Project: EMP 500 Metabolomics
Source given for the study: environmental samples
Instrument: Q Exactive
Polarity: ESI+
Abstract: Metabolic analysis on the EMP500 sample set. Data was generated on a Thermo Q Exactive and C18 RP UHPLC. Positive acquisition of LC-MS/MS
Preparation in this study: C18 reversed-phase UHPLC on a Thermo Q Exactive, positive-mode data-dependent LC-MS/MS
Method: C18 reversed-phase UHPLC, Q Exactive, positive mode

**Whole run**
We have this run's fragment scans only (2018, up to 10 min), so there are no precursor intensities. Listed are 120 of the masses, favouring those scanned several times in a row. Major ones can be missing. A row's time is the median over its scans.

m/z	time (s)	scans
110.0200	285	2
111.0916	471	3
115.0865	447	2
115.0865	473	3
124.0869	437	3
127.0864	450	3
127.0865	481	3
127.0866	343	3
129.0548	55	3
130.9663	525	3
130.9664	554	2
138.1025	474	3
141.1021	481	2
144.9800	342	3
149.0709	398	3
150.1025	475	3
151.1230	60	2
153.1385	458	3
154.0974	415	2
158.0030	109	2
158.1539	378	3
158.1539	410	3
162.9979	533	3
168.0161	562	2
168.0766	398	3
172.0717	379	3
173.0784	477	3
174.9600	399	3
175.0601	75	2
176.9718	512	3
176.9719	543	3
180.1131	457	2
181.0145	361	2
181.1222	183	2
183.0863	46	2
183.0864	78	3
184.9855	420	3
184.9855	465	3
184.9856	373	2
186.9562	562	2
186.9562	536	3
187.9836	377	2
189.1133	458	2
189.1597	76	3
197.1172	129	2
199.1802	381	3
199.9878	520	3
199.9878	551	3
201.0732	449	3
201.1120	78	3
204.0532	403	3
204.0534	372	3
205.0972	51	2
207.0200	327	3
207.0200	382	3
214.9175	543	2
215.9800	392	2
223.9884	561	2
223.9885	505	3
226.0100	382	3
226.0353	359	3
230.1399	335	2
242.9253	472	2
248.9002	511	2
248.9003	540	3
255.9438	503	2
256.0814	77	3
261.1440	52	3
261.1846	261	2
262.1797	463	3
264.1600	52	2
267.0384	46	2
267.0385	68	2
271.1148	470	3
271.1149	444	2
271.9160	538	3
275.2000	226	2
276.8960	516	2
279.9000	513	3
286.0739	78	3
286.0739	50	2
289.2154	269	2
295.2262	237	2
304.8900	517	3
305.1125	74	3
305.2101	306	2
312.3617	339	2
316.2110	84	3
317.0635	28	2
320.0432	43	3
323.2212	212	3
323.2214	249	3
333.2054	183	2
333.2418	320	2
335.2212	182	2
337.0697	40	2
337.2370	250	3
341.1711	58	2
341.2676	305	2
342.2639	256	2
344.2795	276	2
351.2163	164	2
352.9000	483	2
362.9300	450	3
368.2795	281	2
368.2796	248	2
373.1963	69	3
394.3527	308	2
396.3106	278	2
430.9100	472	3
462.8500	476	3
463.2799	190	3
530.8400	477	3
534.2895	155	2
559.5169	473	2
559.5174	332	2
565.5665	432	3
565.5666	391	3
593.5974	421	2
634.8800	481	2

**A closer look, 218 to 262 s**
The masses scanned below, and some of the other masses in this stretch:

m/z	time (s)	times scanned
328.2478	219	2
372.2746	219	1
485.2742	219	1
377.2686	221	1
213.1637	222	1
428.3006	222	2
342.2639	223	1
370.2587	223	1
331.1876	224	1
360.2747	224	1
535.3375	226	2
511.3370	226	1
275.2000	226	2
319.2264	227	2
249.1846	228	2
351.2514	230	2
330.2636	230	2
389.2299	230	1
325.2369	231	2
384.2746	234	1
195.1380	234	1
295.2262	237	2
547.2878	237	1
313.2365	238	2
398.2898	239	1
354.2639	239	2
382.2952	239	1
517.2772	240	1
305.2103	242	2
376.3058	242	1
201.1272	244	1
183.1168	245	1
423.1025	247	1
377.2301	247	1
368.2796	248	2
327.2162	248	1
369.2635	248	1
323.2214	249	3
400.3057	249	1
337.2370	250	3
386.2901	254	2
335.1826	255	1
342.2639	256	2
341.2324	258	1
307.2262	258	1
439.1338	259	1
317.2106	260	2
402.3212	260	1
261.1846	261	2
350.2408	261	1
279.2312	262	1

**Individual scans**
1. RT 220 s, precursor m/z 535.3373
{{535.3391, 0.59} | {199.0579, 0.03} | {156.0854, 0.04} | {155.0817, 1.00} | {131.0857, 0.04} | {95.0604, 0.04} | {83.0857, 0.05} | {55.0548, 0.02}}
Tentative formulas, best first: C29H47N2O7+, score 0.50. Assuming C29H47N2O7+: assigned ions: 155.0817 C7H11N2O2+, 83.0857 C6H11+.

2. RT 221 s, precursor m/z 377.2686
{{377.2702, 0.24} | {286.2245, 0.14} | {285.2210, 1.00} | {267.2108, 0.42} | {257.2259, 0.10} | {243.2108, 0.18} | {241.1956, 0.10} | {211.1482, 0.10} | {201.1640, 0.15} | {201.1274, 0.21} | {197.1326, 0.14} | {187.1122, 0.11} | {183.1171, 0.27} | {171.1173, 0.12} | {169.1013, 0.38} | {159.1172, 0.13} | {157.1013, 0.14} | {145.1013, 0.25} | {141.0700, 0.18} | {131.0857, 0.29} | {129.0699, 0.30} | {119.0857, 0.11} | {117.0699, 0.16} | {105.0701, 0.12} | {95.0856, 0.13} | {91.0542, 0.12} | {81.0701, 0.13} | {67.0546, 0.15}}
Ion formula C23H37O4+; adduct and structure open. Estimated probability 0.99.
Peaks:
- 67.0546 C5H7+
- 81.0701 C6H9+
- 91.0542 C7H7+
- 95.0856 C7H11+
- 105.0701 C8H9+
- 117.0699 C9H9+
- 119.0857 C9H11+
- 129.0699 C10H9+
- 131.0857 C10H11+
- 141.0700 C11H9+
- 145.1013 C11H13+
- 157.1013 C12H13+
- 159.1172 C12H15+
- 169.1013 C13H13+
- 171.1173 C13H15+
- 183.1171 C14H15+
- 187.1122 C13H15O+
- 197.1326 C15H17+
- 201.1274 C14H17O+
- 201.1640 C15H21+
- 241.1956 C18H25+
- 243.2108 C18H27+
- 257.2259 C19H29+
- 267.2108 C20H27+
- 285.2210 C20H29O+
- 377.2702 precursor

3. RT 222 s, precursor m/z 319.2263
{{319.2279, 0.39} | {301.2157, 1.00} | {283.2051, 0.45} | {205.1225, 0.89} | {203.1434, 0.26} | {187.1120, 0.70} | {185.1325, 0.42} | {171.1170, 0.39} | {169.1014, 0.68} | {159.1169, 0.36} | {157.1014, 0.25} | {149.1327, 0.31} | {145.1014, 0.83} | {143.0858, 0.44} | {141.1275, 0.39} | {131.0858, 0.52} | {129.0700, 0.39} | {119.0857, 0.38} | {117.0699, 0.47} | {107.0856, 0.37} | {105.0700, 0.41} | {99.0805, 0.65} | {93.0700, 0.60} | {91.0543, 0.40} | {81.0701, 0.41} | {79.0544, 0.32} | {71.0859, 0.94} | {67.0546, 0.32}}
Ion formula C20H31O3+; adduct and structure open. Estimated probability 1.00.
Peaks:
- 67.0546 C5H7+
- 71.0859 C5H11+
- 79.0544 C6H7+
- 81.0701 C6H9+
- 91.0543 C7H7+
- 93.0700 C7H9+
- 99.0805 C6H11O+
- 105.0700 C8H9+
- 107.0856 C8H11+
- 117.0699 C9H9+
- 119.0857 C9H11+
- 129.0700 C10H9+
- 131.0858 C10H11+
- 141.1275 C9H17O+
- 143.0858 C11H11+
- 145.1014 C11H13+
- 149.1327 C11H17+
- 157.1014 C12H13+
- 159.1169 C12H15+
- 169.1014 C13H13+
- 171.1170 C13H15+
- 185.1325 C14H17+
- 187.1120 C13H15O+
- 203.1434 C14H19O+
- 205.1225 C13H17O2+
- 283.2051 C20H27O+
- 301.2157 C20H29O2+
- 319.2279 precursor

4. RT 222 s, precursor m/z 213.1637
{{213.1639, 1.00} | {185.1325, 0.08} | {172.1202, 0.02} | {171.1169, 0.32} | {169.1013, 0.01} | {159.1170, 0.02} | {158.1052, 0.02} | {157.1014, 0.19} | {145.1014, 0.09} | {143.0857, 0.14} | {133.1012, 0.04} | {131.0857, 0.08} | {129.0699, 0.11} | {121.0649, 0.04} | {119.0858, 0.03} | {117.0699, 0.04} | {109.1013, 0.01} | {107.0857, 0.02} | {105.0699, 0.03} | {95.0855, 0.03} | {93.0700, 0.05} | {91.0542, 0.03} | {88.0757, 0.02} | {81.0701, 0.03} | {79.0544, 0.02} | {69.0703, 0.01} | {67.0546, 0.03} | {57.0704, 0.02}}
Ion formula C16H21+; adduct and structure open. Estimated probability 1.00.
Peaks:
- 57.0704 C4H9+
- 67.0546 C5H7+
- 69.0703 C5H9+
- 79.0544 C6H7+
- 81.0701 C6H9+
- 91.0542 C7H7+
- 93.0700 C7H9+
- 95.0855 C7H11+
- 105.0699 C8H9+
- 107.0857 C8H11+
- 109.1013 C8H13+
- 117.0699 C9H9+
- 119.0858 C9H11+
- 129.0699 C10H9+
- 131.0857 C10H11+
- 133.1012 C10H13+
- 143.0857 C11H11+
- 145.1014 C11H13+
- 157.1014 C12H13+
- 159.1170 C12H15+
- 169.1013 C13H13+
- 171.1169 C13H15+
- 185.1325 C14H17+
- 213.1639 precursor

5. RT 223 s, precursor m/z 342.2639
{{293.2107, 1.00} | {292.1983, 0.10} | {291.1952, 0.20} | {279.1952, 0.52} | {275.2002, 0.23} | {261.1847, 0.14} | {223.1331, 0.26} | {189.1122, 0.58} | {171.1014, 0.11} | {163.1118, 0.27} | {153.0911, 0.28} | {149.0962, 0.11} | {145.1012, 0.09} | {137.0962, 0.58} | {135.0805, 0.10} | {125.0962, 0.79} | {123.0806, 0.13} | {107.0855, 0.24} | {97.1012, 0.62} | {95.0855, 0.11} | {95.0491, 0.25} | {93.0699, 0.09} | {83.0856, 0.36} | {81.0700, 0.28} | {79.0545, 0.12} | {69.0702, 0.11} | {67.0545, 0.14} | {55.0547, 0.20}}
C19H36NO4+; most likely C19H32O4 as [M+NH4]+. No structure assigned. Estimated probability 0.97.
Peaks:
- 55.0547 C4H7+
- 67.0545 C5H7+
- 69.0702 C5H9+
- 79.0545 C6H7+
- 81.0700 C6H9+
- 83.0856 C6H11+
- 93.0699 C7H9+
- 95.0491 C6H7O+
- 95.0855 C7H11+
- 97.1012 C7H13+
- 107.0855 C8H11+
- 123.0806 C8H11O+
- 125.0962 C8H13O+
- 135.0805 C9H11O+
- 137.0962 C9H13O+
- 145.1012 C11H13+
- 149.0962 C10H13O+
- 153.0911 C9H13O2+
- 163.1118 C11H15O+
- 171.1014 C9H15O3+
- 189.1122 C9H17O4+
- 261.1847 C17H25O2+
- 275.2002 C18H27O2+
- 279.1952 C17H27O3+
- 293.2107 C18H29O3+

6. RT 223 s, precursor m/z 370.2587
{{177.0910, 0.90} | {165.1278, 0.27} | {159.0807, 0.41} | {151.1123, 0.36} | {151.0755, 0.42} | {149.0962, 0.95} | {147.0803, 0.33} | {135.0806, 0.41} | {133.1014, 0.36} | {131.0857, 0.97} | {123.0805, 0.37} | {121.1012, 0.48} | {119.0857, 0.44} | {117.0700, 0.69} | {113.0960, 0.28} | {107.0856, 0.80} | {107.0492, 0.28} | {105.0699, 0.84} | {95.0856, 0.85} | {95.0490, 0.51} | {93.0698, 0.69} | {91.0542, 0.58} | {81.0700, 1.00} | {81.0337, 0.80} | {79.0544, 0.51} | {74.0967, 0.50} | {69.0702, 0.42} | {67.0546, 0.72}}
Ion formula C20H36NO5+; adduct and structure open. Estimated probability 0.99.
Peaks:
- 67.0546 C5H7+
- 69.0702 C5H9+
- 79.0544 C6H7+
- 81.0337 C5H5O+
- 81.0700 C6H9+
- 91.0542 C7H7+
- 93.0698 C7H9+
- 95.0490 C6H7O+
- 95.0856 C7H11+
- 105.0699 C8H9+
- 107.0492 C7H7O+
- 107.0856 C8H11+
- 113.0960 C7H13O+
- 117.0700 C9H9+
- 119.0857 C9H11+
- 121.1012 C9H13+
- 123.0805 C8H11O+
- 131.0857 C10H11+
- 133.1014 C10H13+
- 135.0806 C9H11O+
- 147.0803 C10H11O+
- 149.0962 C10H13O+
- 151.0755 C9H11O2+
- 151.1123 C10H15O+
- 159.0807 C11H11O+
- 165.1278 C11H17O+
- 177.0910 C11H13O2+

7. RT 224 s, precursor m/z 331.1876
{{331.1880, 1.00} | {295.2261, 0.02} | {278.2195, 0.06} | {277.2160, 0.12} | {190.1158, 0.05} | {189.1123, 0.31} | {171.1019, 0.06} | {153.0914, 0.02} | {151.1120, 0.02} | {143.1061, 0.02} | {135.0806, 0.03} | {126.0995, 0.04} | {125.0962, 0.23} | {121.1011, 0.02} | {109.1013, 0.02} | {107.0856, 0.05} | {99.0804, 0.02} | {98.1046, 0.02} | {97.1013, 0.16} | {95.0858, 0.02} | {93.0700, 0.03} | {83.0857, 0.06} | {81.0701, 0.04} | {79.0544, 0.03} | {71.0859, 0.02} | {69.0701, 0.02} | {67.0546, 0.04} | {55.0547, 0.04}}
C18H28NaO4+; most likely C18H28O4 as [M+Na]+. No structure assigned. Estimated probability 0.91.
Peaks:
- 55.0547 C4H7+
- 67.0546 C5H7+
- 69.0701 C5H9+
- 71.0859 C5H11+
- 79.0544 C6H7+
- 81.0701 C6H9+
- 83.0857 C6H11+
- 93.0700 C7H9+
- 95.0858 C7H11+
- 97.1013 C7H13+
- 99.0804 C6H11O+
- 107.0856 C8H11+
- 109.1013 C8H13+
- 121.1011 C9H13+
- 125.0962 C8H13O+
- 135.0806 C9H11O+
- 143.1061 C8H15O2+
- 151.1120 C10H15O+
- 153.0914 C9H13O2+
- 171.1019 C9H15O3+
- 189.1123 C9H17O4+
- 331.1880 precursor

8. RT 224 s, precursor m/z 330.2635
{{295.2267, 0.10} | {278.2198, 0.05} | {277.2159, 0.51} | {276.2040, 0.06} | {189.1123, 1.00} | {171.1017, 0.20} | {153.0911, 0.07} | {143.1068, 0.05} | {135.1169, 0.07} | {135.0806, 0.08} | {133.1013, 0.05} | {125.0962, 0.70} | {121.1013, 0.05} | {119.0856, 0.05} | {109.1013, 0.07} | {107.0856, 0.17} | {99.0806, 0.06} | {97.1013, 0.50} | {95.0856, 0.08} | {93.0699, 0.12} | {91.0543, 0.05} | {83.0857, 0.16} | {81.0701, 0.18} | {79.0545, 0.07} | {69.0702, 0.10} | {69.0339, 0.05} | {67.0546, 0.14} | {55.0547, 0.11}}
C18H36NO4+; most likely C18H32O4 as [M+NH4]+. No structure assigned. Estimated probability 0.98. Likely class: Fatty Acyls.
Peaks:
- 55.0547 C4H7+
- 67.0546 C5H7+
- 69.0339 C4H5O+
- 69.0702 C5H9+
- 79.0545 C6H7+
- 81.0701 C6H9+
- 83.0857 C6H11+
- 91.0543 C7H7+
- 93.0699 C7H9+
- 95.0856 C7H11+
- 97.1013 C7H13+
- 99.0806 C6H11O+
- 107.0856 C8H11+
- 109.1013 C8H13+
- 119.0856 C9H11+
- 121.1013 C9H13+
- 125.0962 C8H13O+
- 133.1013 C10H13+
- 135.0806 C9H11O+
- 135.1169 C10H15+
- 143.1068 C8H15O2+
- 153.0911 C9H13O2+
- 171.1017 C9H15O3+
- 189.1123 C9H17O4+
- 277.2159 C18H29O2+
- 295.2267 C18H31O3+

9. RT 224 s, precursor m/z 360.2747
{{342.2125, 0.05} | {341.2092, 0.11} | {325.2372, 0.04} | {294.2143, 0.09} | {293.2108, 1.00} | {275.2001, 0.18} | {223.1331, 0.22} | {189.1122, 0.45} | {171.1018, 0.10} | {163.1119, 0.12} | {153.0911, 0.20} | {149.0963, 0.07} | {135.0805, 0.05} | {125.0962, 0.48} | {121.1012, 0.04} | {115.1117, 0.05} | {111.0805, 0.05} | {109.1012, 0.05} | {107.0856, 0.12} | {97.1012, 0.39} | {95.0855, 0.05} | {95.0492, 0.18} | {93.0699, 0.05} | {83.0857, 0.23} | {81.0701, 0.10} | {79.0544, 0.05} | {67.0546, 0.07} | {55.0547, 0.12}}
C19H38NO5+; most likely C19H34O5 as [M+NH4]+. No structure assigned. Estimated probability 0.96. Likely class: Fatty Acyls.
Peaks:
- 55.0547 C4H7+
- 67.0546 C5H7+
- 79.0544 C6H7+
- 81.0701 C6H9+
- 83.0857 C6H11+
- 93.0699 C7H9+
- 95.0492 C6H7O+
- 95.0855 C7H11+
- 97.1012 C7H13+
- 107.0856 C8H11+
- 109.1012 C8H13+
- 111.0805 C7H11O+
- 115.1117 C7H15O+
- 125.0962 C8H13O+
- 135.0805 C9H11O+
- 149.0963 C10H13O+
- 153.0911 C9H13O2+
- 163.1119 C11H15O+
- 171.1018 C9H15O3+
- 189.1122 C9H17O4+
- 275.2001 C18H27O2+
- 293.2108 C18H29O3+

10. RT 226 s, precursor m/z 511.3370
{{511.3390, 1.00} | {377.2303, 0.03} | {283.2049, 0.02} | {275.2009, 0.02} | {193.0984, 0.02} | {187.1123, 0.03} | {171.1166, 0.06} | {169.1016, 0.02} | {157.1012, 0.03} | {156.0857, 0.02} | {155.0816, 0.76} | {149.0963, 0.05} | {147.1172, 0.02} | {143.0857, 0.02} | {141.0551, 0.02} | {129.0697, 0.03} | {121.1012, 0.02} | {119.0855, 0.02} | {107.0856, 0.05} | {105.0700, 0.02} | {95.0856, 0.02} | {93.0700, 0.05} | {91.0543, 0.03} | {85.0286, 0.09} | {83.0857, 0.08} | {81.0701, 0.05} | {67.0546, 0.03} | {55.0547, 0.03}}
Tentative composition C27H47N2O7+. Estimated probability 0.83.
Peaks:
- 81.0701 C6H9+
- 83.0857 C6H11+
- 85.0286 C4H5O2+
- 93.0700 C7H9+
- 107.0856 C8H11+
- 149.0963 C10H13O+
- 155.0816 C7H11N2O2+
- 157.1012 C12H13+
- 171.1166 C13H15+
- 511.3390 precursor

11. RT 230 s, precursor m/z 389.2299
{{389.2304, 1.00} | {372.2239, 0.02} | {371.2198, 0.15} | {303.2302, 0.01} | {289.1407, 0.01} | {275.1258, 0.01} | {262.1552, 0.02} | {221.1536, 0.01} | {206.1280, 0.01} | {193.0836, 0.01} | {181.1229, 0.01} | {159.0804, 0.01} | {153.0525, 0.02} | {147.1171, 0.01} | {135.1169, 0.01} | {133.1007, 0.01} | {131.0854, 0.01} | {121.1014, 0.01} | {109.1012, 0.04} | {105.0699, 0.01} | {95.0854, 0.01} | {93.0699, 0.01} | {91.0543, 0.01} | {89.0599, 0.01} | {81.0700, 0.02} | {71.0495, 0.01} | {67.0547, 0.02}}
C21H34NaO5+; most likely C21H34O5 as [M+Na]+. No structure assigned. Estimated probability 0.98.
Peaks:
- 67.0547 C5H7+
- 71.0495 C4H7O+
- 81.0700 C6H9+
- 91.0543 C7H7+
- 93.0699 C7H9+
- 95.0854 C7H11+
- 105.0699 C8H9+
- 109.1012 C8H13+
- 121.1014 C9H13+
- 131.0854 C10H11+
- 153.0525 C6H10NaO3+
- 159.0804 C11H11O+
- 181.1229 C11H17O2+
- 221.1536 C14H21O2+
- 275.1258 C14H20NaO4+
- 289.1407 C15H22NaO4+
- 371.2198 C21H32NaO4+
- 389.2304 precursor

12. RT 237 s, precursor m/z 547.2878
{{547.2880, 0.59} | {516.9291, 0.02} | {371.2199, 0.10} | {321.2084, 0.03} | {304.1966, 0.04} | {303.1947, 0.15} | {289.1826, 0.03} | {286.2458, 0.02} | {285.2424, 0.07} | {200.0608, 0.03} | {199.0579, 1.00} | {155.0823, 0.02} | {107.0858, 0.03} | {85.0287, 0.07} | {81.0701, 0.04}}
C28H44NaO9+; most likely C28H44O9 as [M+Na]+. No structure assigned. Estimated probability 0.92.
Peaks:
- 85.0287 C4H5O2+
- 199.0579 C7H12NaO5+
- 285.2424 C17H33O3+
- 547.2880 precursor

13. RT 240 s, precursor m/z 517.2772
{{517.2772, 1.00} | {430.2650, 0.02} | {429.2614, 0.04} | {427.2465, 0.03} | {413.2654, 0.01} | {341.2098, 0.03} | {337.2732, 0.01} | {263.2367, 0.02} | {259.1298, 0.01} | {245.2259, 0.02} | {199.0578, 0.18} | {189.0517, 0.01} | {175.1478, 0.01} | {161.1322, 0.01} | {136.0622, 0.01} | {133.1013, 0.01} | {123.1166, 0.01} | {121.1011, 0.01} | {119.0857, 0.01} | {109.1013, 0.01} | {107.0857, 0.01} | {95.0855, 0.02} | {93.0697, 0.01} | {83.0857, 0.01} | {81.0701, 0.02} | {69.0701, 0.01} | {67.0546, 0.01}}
C27H42NaO8+; most likely C27H42O8 as [M+Na]+. No structure assigned. Estimated probability 0.94. Likely class: Prenol lipids.
Peaks:
- 67.0546 C5H7+
- 69.0701 C5H9+
- 81.0701 C6H9+
- 83.0857 C6H11+
- 95.0855 C7H11+
- 109.1013 C8H13+
- 121.1011 C9H13+
- 133.1013 C10H13+
- 199.0578 C7H12NaO5+
- 245.2259 C18H29+
- 263.2367 C18H31O+
- 413.2654 C24H38NaO4+
- 517.2772 precursor

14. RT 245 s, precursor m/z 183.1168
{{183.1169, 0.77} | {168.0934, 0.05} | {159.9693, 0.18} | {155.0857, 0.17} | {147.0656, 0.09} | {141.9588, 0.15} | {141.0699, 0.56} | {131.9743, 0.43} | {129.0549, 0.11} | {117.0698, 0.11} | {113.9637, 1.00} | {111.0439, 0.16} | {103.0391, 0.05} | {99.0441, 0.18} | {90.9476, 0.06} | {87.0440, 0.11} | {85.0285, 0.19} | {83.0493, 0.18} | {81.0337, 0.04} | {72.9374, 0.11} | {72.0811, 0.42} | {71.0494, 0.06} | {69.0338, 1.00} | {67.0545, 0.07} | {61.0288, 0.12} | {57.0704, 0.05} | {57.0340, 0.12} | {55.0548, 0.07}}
Ion formula C14H15+; adduct and structure open. Another ion of the same compound would help confirm this. Much of the strong signal is not assigned to this ion.

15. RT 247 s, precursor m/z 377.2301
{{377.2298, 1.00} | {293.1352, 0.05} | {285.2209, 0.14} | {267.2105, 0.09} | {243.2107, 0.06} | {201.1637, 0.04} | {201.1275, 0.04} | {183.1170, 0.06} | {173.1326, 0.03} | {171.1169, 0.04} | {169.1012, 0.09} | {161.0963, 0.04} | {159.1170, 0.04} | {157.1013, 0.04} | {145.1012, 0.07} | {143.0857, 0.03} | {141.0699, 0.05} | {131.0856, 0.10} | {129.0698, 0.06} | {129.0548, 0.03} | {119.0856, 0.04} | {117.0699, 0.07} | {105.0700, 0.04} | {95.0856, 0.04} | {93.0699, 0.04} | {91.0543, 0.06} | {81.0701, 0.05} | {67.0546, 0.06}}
C20H34NaO5+; most likely C20H34O5 as [M+Na]+. No structure assigned. This scan alone may not settle the call. Estimated probability 0.92.
Possible structures for C20H34O5 [M+Na]+ (probability):
- PGD1, CCCCCC(O)C=CC1C(=O)CC(O)C1CCCCCCC(=O)O 0.11
- CCCCCC(O)C=CC(C=O)C(CCCCCCC(=O)O)C(C)=O 0.07
- 6-beta-Prostaglandin I1, CCCCCC(O)C=CC1C(O)CC2OC(CCCCC(=O)O)CC21 0.05
- Prostaglandin H1, CCCCCC(O)C=CC1C2CC(OO2)C1CCCCCCC(=O)O 0.03
- none of these 0.74
Peaks:
- 67.0546 C5H7+
- 81.0701 C6H9+
- 91.0543 C7H7+
- 93.0699 C7H9+
- 95.0856 C7H11+
- 105.0700 C8H9+
- 117.0699 C9H9+
- 119.0856 C9H11+
- 129.0548 C6H9O3+
- 129.0698 C10H9+
- 131.0856 C10H11+
- 141.0699 C11H9+
- 143.0857 C11H11+
- 145.1012 C11H13+
- 157.1013 C12H13+
- 159.1170 C12H15+
- 161.0963 C11H13O+
- 169.1012 C13H13+
- 171.1169 C13H15+
- 173.1326 C13H17+
- 183.1170 C14H15+
- 201.1275 C14H17O+
- 201.1637 C15H21+
- 243.2107 C18H27+
- 285.2209 C20H29O+
- 293.1352 C14H22NaO5+
- 377.2298 precursor

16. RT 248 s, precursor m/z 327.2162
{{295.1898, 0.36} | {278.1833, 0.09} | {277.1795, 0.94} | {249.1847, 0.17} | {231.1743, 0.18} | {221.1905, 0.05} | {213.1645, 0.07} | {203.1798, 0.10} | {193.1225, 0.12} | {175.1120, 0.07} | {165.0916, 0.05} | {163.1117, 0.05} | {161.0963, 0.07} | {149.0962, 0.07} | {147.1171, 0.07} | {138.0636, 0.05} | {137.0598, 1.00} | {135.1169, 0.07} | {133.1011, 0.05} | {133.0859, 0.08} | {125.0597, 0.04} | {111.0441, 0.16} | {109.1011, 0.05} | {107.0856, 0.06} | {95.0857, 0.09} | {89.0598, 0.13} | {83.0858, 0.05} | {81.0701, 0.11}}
C18H31O5+; most likely C18H30O5 as [M+H]+. No structure assigned. Estimated probability 0.96.
Possible structures for C18H30O5 [M+H]+ (probability):
- 11-(2-methoxy-3,4-dimethyl-5-oxofuran-2-yl)undecanoic acid, COC1(CCCCCCCCCCC(=O)O)OC(=O)C(C)=C1C 0.41
- COC(=O)CCCCCCCCCCC1(O)OC(=O)C(C)=C1C 0.11
- none of these 0.48
Peaks:
- 81.0701 C6H9+
- 83.0858 C6H11+
- 95.0857 C7H11+
- 107.0856 C8H11+
- 109.1011 C8H13+
- 111.0441 C6H7O2+
- 125.0597 C7H9O2+
- 133.1011 C10H13+
- 135.1169 C10H15+
- 137.0598 C8H9O2+
- 147.1171 C11H15+
- 149.0962 C10H13O+
- 161.0963 C11H13O+
- 163.1117 C11H15O+
- 165.0916 C10H13O2+
- 175.1120 C12H15O+
- 193.1225 C12H17O2+
- 203.1798 C15H23+
- 213.1645 C16H21+
- 221.1905 C15H25O+
- 231.1743 C16H23O+
- 249.1847 C16H25O2+
- 277.1795 C17H25O3+
- 295.1898 C17H27O4+

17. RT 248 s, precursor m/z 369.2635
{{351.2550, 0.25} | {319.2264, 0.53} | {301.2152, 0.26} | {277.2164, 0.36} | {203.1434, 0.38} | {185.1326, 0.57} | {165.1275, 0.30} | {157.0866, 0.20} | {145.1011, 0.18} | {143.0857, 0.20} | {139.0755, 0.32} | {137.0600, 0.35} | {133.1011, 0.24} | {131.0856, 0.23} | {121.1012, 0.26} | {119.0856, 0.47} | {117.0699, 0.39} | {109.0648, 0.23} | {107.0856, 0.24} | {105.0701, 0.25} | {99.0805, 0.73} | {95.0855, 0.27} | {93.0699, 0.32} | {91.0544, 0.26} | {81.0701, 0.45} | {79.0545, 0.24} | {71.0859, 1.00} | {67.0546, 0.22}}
Ion formula C21H37O5+; adduct and structure open. Estimated probability 0.98.
Peaks:
- 67.0546 C5H7+
- 71.0859 C5H11+
- 79.0545 C6H7+
- 81.0701 C6H9+
- 91.0544 C7H7+
- 93.0699 C7H9+
- 95.0855 C7H11+
- 99.0805 C6H11O+
- 105.0701 C8H9+
- 107.0856 C8H11+
- 109.0648 C7H9O+
- 117.0699 C9H9+
- 119.0856 C9H11+
- 121.1012 C9H13+
- 131.0856 C10H11+
- 133.1011 C10H13+
- 137.0600 C8H9O2+
- 139.0755 C8H11O2+
- 143.0857 C11H11+
- 145.1011 C11H13+
- 157.0866 C8H13O3+
- 165.1275 C11H17O+
- 185.1326 C14H17+
- 277.2164 C18H29O2+
- 301.2152 C20H29O2+
- 319.2264 C20H31O3+
- 351.2550 C21H35O4+

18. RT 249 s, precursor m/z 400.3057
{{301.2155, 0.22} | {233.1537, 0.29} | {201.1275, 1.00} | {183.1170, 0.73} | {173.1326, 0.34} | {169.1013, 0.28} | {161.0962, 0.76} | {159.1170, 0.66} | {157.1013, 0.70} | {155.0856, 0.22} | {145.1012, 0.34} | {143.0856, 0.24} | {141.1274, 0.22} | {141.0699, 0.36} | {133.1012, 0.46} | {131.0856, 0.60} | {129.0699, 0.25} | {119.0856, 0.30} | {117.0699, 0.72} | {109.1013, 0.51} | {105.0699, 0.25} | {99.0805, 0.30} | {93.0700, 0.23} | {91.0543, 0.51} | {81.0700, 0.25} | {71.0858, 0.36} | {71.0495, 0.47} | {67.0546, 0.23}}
C22H42NO5+; most likely C22H38O5 as [M+NH4]+. No structure assigned. Estimated probability 0.91. Likely class: Fatty Acyls.
Possible structures for C22H38O5 [M+NH4]+ (probability):
- CCCCCC(=O)CCC1C(O)CC(O)C1CC=CCCCC(=O)OCC (in silico) 0.07
- CCCCCC(O)C=CC1C(OC)CC(OC)C1CC=CCCCC(=O)O 0.03
- none of these 0.90
Peaks:
- 67.0546 C5H7+
- 71.0495 C4H7O+
- 71.0858 C5H11+
- 81.0700 C6H9+
- 91.0543 C7H7+
- 93.0700 C7H9+
- 99.0805 C6H11O+
- 105.0699 C8H9+
- 109.1013 C8H13+
- 117.0699 C9H9+
- 119.0856 C9H11+
- 129.0699 C10H9+
- 131.0856 C10H11+
- 133.1012 C10H13+
- 141.0699 C11H9+
- 141.1274 C9H17O+
- 143.0856 C11H11+
- 145.1012 C11H13+
- 155.0856 C12H11+
- 157.1013 C12H13+
- 159.1170 C12H15+
- 161.0962 C11H13O+
- 169.1013 C13H13+
- 173.1326 C13H17+
- 183.1170 C14H15+
- 201.1275 C14H17O+
- 301.2155 C20H29O2+

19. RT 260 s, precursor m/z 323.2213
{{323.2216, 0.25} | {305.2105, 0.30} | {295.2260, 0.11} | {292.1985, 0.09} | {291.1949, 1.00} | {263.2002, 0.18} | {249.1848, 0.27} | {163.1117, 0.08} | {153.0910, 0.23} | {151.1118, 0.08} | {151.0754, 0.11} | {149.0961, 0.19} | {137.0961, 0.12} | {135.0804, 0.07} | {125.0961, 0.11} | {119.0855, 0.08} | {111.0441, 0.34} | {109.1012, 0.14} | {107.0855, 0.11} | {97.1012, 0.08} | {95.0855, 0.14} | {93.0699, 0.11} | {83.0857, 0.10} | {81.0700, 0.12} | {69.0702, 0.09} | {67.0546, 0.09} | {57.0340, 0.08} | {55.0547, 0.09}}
Ion formula C19H31O4+; adduct and structure open. Estimated probability 0.99.
Peaks:
- 55.0547 C4H7+
- 57.0340 C3H5O+
- 67.0546 C5H7+
- 69.0702 C5H9+
- 81.0700 C6H9+
- 83.0857 C6H11+
- 93.0699 C7H9+
- 95.0855 C7H11+
- 97.1012 C7H13+
- 107.0855 C8H11+
- 109.1012 C8H13+
- 111.0441 C6H7O2+
- 119.0855 C9H11+
- 125.0961 C8H13O+
- 135.0804 C9H11O+
- 137.0961 C9H13O+
- 149.0961 C10H13O+
- 151.0754 C9H11O2+
- 151.1118 C10H15O+
- 153.0910 C9H13O2+
- 163.1117 C11H15O+
- 249.1848 C16H25O2+
- 263.2002 C17H27O2+
- 291.1949 C18H27O3+
- 295.2260 C18H31O3+
- 305.2105 C19H29O3+
- 323.2216 precursor

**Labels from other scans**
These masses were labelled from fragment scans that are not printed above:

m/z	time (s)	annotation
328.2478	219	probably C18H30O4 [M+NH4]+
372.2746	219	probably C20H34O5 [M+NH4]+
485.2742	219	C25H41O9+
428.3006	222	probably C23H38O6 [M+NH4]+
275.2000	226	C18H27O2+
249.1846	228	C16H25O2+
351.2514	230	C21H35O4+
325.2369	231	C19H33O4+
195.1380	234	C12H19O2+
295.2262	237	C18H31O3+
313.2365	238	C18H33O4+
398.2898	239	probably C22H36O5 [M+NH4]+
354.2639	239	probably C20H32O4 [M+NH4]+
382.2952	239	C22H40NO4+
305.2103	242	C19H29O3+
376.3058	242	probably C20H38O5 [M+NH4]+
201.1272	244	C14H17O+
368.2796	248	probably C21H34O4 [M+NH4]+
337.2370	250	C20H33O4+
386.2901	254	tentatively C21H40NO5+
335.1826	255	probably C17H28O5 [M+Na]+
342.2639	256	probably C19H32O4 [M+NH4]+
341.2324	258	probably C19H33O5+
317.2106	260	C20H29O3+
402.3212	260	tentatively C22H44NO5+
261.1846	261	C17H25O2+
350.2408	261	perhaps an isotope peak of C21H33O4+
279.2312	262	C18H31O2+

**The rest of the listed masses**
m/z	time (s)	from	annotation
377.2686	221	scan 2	C23H37O4+
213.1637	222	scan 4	C16H21+
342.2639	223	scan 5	probably C19H32O4 [M+NH4]+
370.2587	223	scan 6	C20H36NO5+
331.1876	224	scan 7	probably C18H28O4 [M+Na]+
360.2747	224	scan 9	probably C19H34O5 [M+NH4]+
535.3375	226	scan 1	unknown
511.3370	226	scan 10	tentatively C27H47N2O7+
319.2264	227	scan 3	C20H31O3+
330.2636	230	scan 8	probably C18H32O4 [M+NH4]+
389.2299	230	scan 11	probably C21H34O5 [M+Na]+
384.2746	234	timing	probably [M+NH4]+ of the molecule that gives 389.2299 (C21H34O5)
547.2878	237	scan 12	probably C28H44O9 [M+Na]+
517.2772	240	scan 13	probably C27H42O8 [M+Na]+
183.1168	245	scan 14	probably C14H15+ (the spectrum may be mixed)
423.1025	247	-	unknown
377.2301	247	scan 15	probably C20H34O5 [M+Na]+
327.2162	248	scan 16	probably C18H30O5 [M+H]+
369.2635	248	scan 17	C21H37O5+
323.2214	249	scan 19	C19H31O4+
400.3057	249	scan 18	probably C22H38O5 [M+NH4]+
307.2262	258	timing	probably [M+H-H2O]+ of the molecule that gives 342.2639 (C19H32O4)
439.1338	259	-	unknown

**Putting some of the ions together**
- At 230 s, 2 masses probably come from one molecule, C21H34O5: 389.2299 [M+Na]+ and 384.2746 [M+NH4]+.
- At 256 s, 2 masses probably come from one molecule, C19H32O4: 342.2639 [M+NH4]+ and 307.2262 [M+H-H2O]+.